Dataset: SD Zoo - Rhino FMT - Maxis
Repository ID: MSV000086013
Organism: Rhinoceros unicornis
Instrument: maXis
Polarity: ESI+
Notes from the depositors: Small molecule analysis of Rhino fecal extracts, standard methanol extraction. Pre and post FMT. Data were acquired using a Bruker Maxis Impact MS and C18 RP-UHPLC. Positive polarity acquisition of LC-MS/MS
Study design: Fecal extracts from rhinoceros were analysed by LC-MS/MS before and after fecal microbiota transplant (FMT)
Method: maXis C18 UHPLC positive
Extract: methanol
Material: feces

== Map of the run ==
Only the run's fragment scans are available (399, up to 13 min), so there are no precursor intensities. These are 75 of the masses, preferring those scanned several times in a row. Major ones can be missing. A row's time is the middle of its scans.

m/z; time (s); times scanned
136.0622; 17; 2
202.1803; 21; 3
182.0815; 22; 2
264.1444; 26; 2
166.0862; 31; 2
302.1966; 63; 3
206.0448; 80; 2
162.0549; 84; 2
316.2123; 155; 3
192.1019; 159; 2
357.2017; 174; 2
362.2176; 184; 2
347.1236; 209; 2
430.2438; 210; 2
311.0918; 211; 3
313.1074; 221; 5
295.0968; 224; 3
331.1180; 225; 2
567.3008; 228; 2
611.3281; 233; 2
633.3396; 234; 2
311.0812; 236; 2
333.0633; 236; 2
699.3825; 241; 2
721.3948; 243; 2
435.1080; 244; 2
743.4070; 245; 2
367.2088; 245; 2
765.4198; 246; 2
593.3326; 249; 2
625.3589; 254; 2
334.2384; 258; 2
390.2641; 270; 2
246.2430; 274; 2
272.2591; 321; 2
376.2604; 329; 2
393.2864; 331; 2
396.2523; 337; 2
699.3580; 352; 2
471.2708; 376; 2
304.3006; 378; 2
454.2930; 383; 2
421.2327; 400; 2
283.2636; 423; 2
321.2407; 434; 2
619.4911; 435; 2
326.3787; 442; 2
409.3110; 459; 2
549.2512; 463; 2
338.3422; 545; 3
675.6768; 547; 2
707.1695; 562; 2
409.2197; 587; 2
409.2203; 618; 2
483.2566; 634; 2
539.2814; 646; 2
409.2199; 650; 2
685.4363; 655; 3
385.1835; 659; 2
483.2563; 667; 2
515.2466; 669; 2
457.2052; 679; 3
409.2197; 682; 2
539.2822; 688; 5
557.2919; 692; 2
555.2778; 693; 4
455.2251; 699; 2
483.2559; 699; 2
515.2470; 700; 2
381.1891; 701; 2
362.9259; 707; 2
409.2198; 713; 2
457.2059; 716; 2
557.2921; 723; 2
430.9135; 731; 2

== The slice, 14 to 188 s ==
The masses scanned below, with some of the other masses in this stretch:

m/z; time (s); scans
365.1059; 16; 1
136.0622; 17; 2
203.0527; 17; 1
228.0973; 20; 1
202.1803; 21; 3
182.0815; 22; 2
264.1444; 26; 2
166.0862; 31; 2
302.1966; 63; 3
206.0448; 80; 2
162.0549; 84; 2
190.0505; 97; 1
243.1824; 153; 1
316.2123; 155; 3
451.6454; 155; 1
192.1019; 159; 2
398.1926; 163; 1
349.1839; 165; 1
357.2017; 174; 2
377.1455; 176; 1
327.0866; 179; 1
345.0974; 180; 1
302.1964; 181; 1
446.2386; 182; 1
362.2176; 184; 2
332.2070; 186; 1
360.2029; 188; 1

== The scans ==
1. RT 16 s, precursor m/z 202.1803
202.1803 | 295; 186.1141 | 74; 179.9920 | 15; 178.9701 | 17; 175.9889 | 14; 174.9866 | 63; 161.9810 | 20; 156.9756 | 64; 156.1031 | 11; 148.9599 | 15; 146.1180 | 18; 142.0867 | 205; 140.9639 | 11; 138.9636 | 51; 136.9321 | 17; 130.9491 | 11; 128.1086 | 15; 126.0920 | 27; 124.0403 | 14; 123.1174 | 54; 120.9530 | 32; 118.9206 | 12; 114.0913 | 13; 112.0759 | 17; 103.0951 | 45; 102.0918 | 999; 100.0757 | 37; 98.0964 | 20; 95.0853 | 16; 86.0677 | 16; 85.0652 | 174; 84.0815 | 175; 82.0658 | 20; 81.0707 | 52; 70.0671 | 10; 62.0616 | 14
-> [M+H]+ of C11H23NO2; best candidate, uncertain: 4-Hydroxy-1-(2-hydroxyethyl)-2,2,6,6-tetramethylpiperidine, CC1(C)CC(O)CC(C)(C)N1CCO.
Peak formulas, by exact mass: 202.1803 C11H24NO2+ precursor | 123.1174 C9H15+ | 102.0918 C5H12NO+ (loss of C6H12O) | 85.0652 C5H9O+ (loss of C6H15NO) | 84.0815 C5H10N+ (loss of C6H14O2) | 81.0707 C6H9+
Ranked candidates for C11H23NO2 [M+H]+: 4-Hydroxy-1-(2-hydroxyethyl)-2,2,6,6-tetramethylpiperidine, CC1(C)CC(O)CC(C)(C)N1CCO 0.51 | 1-(2-hydroxyethyl)-2,2,5,5-tetramethylpiperidin-4-ol, CC1(C)CN(CCO)C(C)(C)CC1O 0.03 | not listed 0.46

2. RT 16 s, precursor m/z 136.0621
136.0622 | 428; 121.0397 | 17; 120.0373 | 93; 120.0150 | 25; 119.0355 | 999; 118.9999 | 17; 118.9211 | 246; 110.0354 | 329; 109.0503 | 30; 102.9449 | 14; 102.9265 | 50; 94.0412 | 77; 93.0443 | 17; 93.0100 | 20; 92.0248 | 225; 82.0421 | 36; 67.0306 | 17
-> Tentative composition C5H6N5+. This spectrum alone may not be enough to confirm it.
Peak formulas, by exact mass: 136.0622 C5H6N5+ precursor | 119.0355 C5H3N4+ (loss of NH3) | 92.0248 C4H2N3+ (loss of CH4N2)

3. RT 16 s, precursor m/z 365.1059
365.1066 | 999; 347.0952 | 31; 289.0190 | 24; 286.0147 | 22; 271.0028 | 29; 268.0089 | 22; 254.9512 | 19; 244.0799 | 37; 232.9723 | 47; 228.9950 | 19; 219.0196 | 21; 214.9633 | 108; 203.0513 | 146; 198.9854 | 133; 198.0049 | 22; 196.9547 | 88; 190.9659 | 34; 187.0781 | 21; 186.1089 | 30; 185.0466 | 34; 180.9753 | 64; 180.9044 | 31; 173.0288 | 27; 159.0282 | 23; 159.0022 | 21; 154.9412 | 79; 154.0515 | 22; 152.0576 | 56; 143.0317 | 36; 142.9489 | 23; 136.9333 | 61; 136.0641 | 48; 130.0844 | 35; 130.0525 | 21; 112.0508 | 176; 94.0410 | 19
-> Tentative composition C12H22NaO11+. This scan alone may not settle the call.

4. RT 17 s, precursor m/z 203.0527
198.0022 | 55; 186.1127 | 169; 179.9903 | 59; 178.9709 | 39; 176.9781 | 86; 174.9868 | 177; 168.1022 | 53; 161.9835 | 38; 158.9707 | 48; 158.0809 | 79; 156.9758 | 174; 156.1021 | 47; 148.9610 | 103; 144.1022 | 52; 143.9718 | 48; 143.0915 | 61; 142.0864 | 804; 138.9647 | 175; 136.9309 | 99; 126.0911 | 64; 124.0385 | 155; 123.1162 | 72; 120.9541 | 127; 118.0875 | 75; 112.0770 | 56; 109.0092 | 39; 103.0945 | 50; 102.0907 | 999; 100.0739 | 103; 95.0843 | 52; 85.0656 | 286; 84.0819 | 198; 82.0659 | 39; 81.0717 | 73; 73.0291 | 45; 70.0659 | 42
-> Reads as inorganic or metal-containing ion. This scan alone may not settle the call.

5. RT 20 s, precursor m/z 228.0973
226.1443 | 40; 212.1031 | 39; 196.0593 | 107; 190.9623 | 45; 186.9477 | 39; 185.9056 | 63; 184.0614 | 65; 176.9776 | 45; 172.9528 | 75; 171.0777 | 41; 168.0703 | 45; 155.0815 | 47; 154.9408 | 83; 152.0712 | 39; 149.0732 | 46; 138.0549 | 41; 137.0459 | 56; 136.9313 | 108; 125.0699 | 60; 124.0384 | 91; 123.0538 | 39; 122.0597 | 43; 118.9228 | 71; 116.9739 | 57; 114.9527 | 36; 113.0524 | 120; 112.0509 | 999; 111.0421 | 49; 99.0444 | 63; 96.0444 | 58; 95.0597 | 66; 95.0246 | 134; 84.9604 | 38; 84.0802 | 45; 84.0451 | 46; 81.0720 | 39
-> Ion C9H14N3O4+, likely [M+H]+ of C9H13N3O4; structure open. This scan alone may not settle the call.
Peak formulas, by exact mass: 184.0614 C8H10NO4+ (loss of CH4N2) | 171.0777 C7H11N2O3+ (loss of C2H3NO) | 155.0815 C7H11N2O2+ (loss of C2H3NO2) | 138.0549 C7H8NO2+ (loss of C2H6N2O2) | 122.0597 C7H8NO+ (loss of C2H6N2O3) | 112.0509 C4H6N3O+ (loss of C5H8O3) | 99.0444 C5H7O2+ (loss of C4H7N3O2) | 96.0444 C5H6NO+ (loss of C4H8N2O3) | 95.0597 C5H7N2+ (loss of C4H7NO4) | 95.0246 C4H3N2O+ (loss of C5H11NO3) | 84.0802 C5H10N+ (loss of C4H4N2O4) | 84.0451 C4H6NO+ (loss of C5H8N2O3)

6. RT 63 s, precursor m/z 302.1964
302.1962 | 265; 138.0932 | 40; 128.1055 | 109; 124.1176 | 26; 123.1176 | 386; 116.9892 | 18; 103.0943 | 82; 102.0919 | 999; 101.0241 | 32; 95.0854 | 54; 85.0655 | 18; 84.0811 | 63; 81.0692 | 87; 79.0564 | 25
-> [M+H]+ of C15H27NO5; best candidate, uncertain: CC1(C)CC(OC(=O)CCC(=O)O)CC(C)(C)N1CCO.
Peak formulas, by exact mass: 302.1962 C15H28NO5+ precursor | 123.1176 C9H15+ (loss of C6H13NO5) | 102.0919 C5H12NO+ | 95.0854 C7H11+ | 84.0811 C5H10N+ | 81.0692 C6H9+
Ranked candidates for C15H27NO5 [M+H]+: CC1(C)CC(OC(=O)CCC(=O)O)CC(C)(C)N1CCO 0.65 | CC1(C)CC(O)CC(C)(C)N1CCOC(=O)CCC(=O)O 0.05 | CCON1C(C)(C)CC(OC(=O)CCC(=O)O)CC1(C)C 0.04 | CC(O)N1C(C)(C)CC(OC(=O)CCC(=O)O)CC1(C)C 0.03 | not listed 0.23

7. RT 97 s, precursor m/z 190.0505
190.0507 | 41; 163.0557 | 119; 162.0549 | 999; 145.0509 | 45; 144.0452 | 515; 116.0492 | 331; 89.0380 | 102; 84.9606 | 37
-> Likely Kynurenic acid, O=C(O)c1cc(=O)c2ccccc2[nH]1 (C10H7NO3, [M+H]+). Likely class: Quinolines and derivatives.
Peak formulas, by exact mass: 190.0507 C10H8NO3+ precursor | 162.0549 C9H8NO2+ (loss of CO) | 144.0452 C9H6NO+ (loss of CH2O2) | 116.0492 C8H6N+ (loss of C2H2O3) | 89.0380 C7H5+ (loss of C3H3NO3)
Ranked candidates for C10H7NO3 [M+H]+: Kynurenic acid, O=C(O)c1cc(=O)c2ccccc2[nH]1 0.71 | 8-hydroxy-2-quinolinecarboxylic acid, O=C(O)c1ccc2cccc(O)c2n1 0.05 | not listed 0.24

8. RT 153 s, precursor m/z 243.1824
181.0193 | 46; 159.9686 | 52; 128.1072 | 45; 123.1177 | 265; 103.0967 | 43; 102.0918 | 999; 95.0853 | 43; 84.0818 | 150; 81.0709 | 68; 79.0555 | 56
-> Low-mass fragments fit 123.1177 C9H15+, 102.0918 C5H12NO+, 84.0818 C5H10N+, 81.0709 C6H9+. Ranked ion formulas (unconfirmed): C11H23N4O2+, score 0.27. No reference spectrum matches.

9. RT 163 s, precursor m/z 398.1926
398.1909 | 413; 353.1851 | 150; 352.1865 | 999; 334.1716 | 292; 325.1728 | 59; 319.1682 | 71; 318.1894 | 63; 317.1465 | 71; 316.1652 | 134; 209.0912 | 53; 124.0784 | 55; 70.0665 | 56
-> Tentative composition C18H28N3O7+.
Peak formulas, by exact mass: 398.1909 C18H28N3O7+ precursor | 352.1865 C17H26N3O5+ (loss of CH2O2) | 316.1652 C17H22N3O3+

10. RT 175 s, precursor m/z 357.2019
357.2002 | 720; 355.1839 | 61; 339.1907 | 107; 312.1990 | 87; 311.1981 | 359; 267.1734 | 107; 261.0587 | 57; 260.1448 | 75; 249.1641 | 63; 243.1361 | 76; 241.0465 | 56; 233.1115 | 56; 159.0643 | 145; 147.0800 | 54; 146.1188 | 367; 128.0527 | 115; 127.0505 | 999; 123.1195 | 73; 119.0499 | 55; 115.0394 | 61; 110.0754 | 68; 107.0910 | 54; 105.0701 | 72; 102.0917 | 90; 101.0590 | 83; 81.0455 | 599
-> Precursor loses H2O to 339.1907, CH2O2 to 311.1981. Low-mass fragments fit 127.0505 C5H7N2O2+, 115.0394 C5H7O3+, 105.0701 C8H9+, 102.0917 C5H12NO+, 81.0455 C4H5N2+. No confident formula. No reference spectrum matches.

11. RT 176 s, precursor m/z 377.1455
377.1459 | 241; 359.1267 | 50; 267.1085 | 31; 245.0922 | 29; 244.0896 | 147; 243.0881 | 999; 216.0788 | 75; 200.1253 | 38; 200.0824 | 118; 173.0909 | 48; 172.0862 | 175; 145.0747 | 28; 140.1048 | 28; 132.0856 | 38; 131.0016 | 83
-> [M+H]+ of C17H20N4O6; best candidate, uncertain: Riboflavin, Cc1cc2nc3c(=O)[nH]c(=O)nc-3n(CC(O)C(O)C(O)CO)c2cc1C. Likely class: Pteridines and derivatives. This scan alone may not settle the call.
Peak formulas, by exact mass: 377.1459 C17H21N4O6+ precursor | 200.0824 C11H10N3O+ (loss of C6H11NO5)
Ranked candidates for C17H20N4O6 [M+H]+: Riboflavin, Cc1cc2nc3c(=O)[nH]c(=O)nc-3n(CC(O)C(O)C(O)CO)c2cc1C 0.52 | Cc1ccc2c(nc3c(=O)[nH]c(=O)nc-3n2CC(O)C(O)C(O)CO)c1C 0.05 | not listed 0.43

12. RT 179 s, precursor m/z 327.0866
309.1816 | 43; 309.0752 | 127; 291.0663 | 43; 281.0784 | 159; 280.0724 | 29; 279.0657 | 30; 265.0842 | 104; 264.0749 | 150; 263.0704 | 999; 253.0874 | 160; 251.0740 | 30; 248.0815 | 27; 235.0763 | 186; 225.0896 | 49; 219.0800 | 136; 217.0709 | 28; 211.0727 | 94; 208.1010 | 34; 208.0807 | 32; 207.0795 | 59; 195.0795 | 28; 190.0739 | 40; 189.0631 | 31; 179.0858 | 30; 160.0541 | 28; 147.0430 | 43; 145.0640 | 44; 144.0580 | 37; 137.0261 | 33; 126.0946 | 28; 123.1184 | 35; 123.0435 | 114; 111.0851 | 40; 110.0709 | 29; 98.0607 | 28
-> Ion C18H15O6+, likely [M+H]+ of C18H14O6; structure open.
Peak formulas, by exact mass: 309.0752 C18H13O5+ (loss of H2O) | 291.0663 C18H11O4+ (loss of 2 H2O) | 263.0704 C17H11O3+ (loss of CH2O2 + H2O) | 253.0874 C16H13O3+ (loss of C2H2O3) | 235.0763 C16H11O2+ (loss of C2H4O4) | 219.0800 C16H11O+ (loss of C2H4O5)

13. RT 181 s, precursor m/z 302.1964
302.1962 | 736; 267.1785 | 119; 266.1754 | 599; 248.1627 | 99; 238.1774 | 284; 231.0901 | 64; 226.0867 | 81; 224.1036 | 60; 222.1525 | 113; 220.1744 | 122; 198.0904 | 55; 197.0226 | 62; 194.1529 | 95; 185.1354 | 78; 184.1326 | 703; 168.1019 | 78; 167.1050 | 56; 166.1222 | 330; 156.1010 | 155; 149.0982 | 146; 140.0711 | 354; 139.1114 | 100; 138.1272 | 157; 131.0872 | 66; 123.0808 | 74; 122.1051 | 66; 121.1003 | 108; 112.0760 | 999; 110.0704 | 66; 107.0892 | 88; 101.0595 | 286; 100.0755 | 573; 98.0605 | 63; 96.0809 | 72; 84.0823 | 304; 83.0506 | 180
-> Ion C15H28NO5+, likely [M+H]+ of C15H27NO5; structure open. This scan alone may not settle the call.
Peak formulas, by exact mass: 302.1962 C15H28NO5+ precursor | 266.1754 C15H24NO3+ (loss of 2 H2O) | 168.1019 C9H14NO2+ (loss of C6H14O3) | 166.1222 C10H16NO+ (loss of C5H12O4) | 140.0711 C7H10NO2+ (loss of C8H18O3) | 139.1114 C9H15O+ (loss of C6H13NO4) | 138.1272 C9H16N+ (loss of C6H12O5) | 123.0808 C8H11O+ (loss of C7H17NO4) | 112.0760 C6H10NO+ (loss of C9H18O4) | 101.0595 C5H9O2+ | 100.0755 C5H10NO+ | 98.0605 C5H8NO+ | 96.0809 C6H10N+

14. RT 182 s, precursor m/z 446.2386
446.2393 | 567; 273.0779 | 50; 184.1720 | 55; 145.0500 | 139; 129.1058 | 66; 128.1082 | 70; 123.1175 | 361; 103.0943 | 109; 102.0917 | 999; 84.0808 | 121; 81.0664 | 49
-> Tentative composition C21H36NO9+.
Peak formulas, by exact mass: 446.2393 C21H36NO9+ precursor | 145.0500 C6H9O4+ | 128.1082 C7H14NO+ | 123.1175 C9H15+ | 102.0917 C5H12NO+ | 84.0808 C5H10N+
Ranked candidates for C21H35NO9 [M+H]+: CC1(C)CC(OC(=O)CCC(=O)OCCOC(=O)CCC(=O)O)CC(C)(C)N1CCO (in silico) 0.21 | not listed 0.79

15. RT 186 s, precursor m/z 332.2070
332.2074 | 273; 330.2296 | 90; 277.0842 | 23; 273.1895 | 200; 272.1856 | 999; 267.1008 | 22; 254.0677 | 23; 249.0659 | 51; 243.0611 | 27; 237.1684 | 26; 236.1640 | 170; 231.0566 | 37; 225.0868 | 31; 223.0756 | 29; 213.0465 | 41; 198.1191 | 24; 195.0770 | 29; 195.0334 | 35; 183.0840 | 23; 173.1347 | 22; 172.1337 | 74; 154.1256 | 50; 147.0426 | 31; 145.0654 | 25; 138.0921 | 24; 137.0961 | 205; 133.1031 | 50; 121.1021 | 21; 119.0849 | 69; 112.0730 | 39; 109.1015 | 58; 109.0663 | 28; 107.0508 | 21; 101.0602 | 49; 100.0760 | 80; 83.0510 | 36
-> Precursor loses C2H4O2 to 272.1856. Ranked ion formulas (unconfirmed): C16H30NO6+, score 0.62. Under C16H30NO6+: assigned ions: 272.1856 C14H26NO4+, 236.1640 C14H22NO2+, 172.1337 C9H18NO2+, 137.0961 C9H13O+, 119.0849 C9H11+, 109.1015 C8H13+, 101.0602 C5H9O2+, 100.0760 C5H10NO+. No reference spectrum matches.

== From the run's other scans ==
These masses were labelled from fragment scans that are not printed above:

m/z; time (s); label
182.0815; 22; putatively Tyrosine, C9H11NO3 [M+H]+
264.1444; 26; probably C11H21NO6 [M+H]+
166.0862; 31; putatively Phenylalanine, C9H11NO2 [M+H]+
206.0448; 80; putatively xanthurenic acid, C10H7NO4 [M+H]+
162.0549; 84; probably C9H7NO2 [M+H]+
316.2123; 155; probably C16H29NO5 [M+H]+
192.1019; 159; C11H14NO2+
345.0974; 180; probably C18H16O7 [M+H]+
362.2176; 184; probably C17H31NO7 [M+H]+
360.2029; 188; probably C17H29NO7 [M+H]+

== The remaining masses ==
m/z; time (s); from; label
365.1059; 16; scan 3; tentatively C12H22NaO11+
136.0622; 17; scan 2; tentatively C5H6N5+
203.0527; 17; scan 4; probably an inorganic or metal-containing ion
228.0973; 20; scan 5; probably C9H13N3O4 [M+H]+
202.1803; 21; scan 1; tentatively 4-Hydroxy-1-(2-hydroxyethyl)-2,2,6,6-tetramethylpiperidine, C11H23NO2 [M+H]+, usually a lab contaminant
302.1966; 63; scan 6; tentatively CC1(C)CC(OC(=O)CCC(=O)O)CC(C)(C)N1CCO, C15H27NO5 [M+H]+, usually a lab contaminant
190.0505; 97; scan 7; likely Kynurenic acid, C10H7NO3 [M+H]+
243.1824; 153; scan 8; unknown
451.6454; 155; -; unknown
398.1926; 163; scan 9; tentatively C18H28N3O7+
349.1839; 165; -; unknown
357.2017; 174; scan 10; unknown
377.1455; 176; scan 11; tentatively Riboflavin, C17H20N4O6 [M+H]+
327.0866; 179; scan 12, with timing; probably [M+H-H2O]+ of the molecule that gives 345.0974 (C18H16O7)
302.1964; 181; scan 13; probably C15H27NO5 [M+H]+
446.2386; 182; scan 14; tentatively C21H36NO9+
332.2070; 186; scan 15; unknown

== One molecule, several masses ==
- At 180 s, 2 masses probably come from one molecule, C18H16O7: 345.0974 [M+H]+ and 327.0866 [M+H-H2O]+.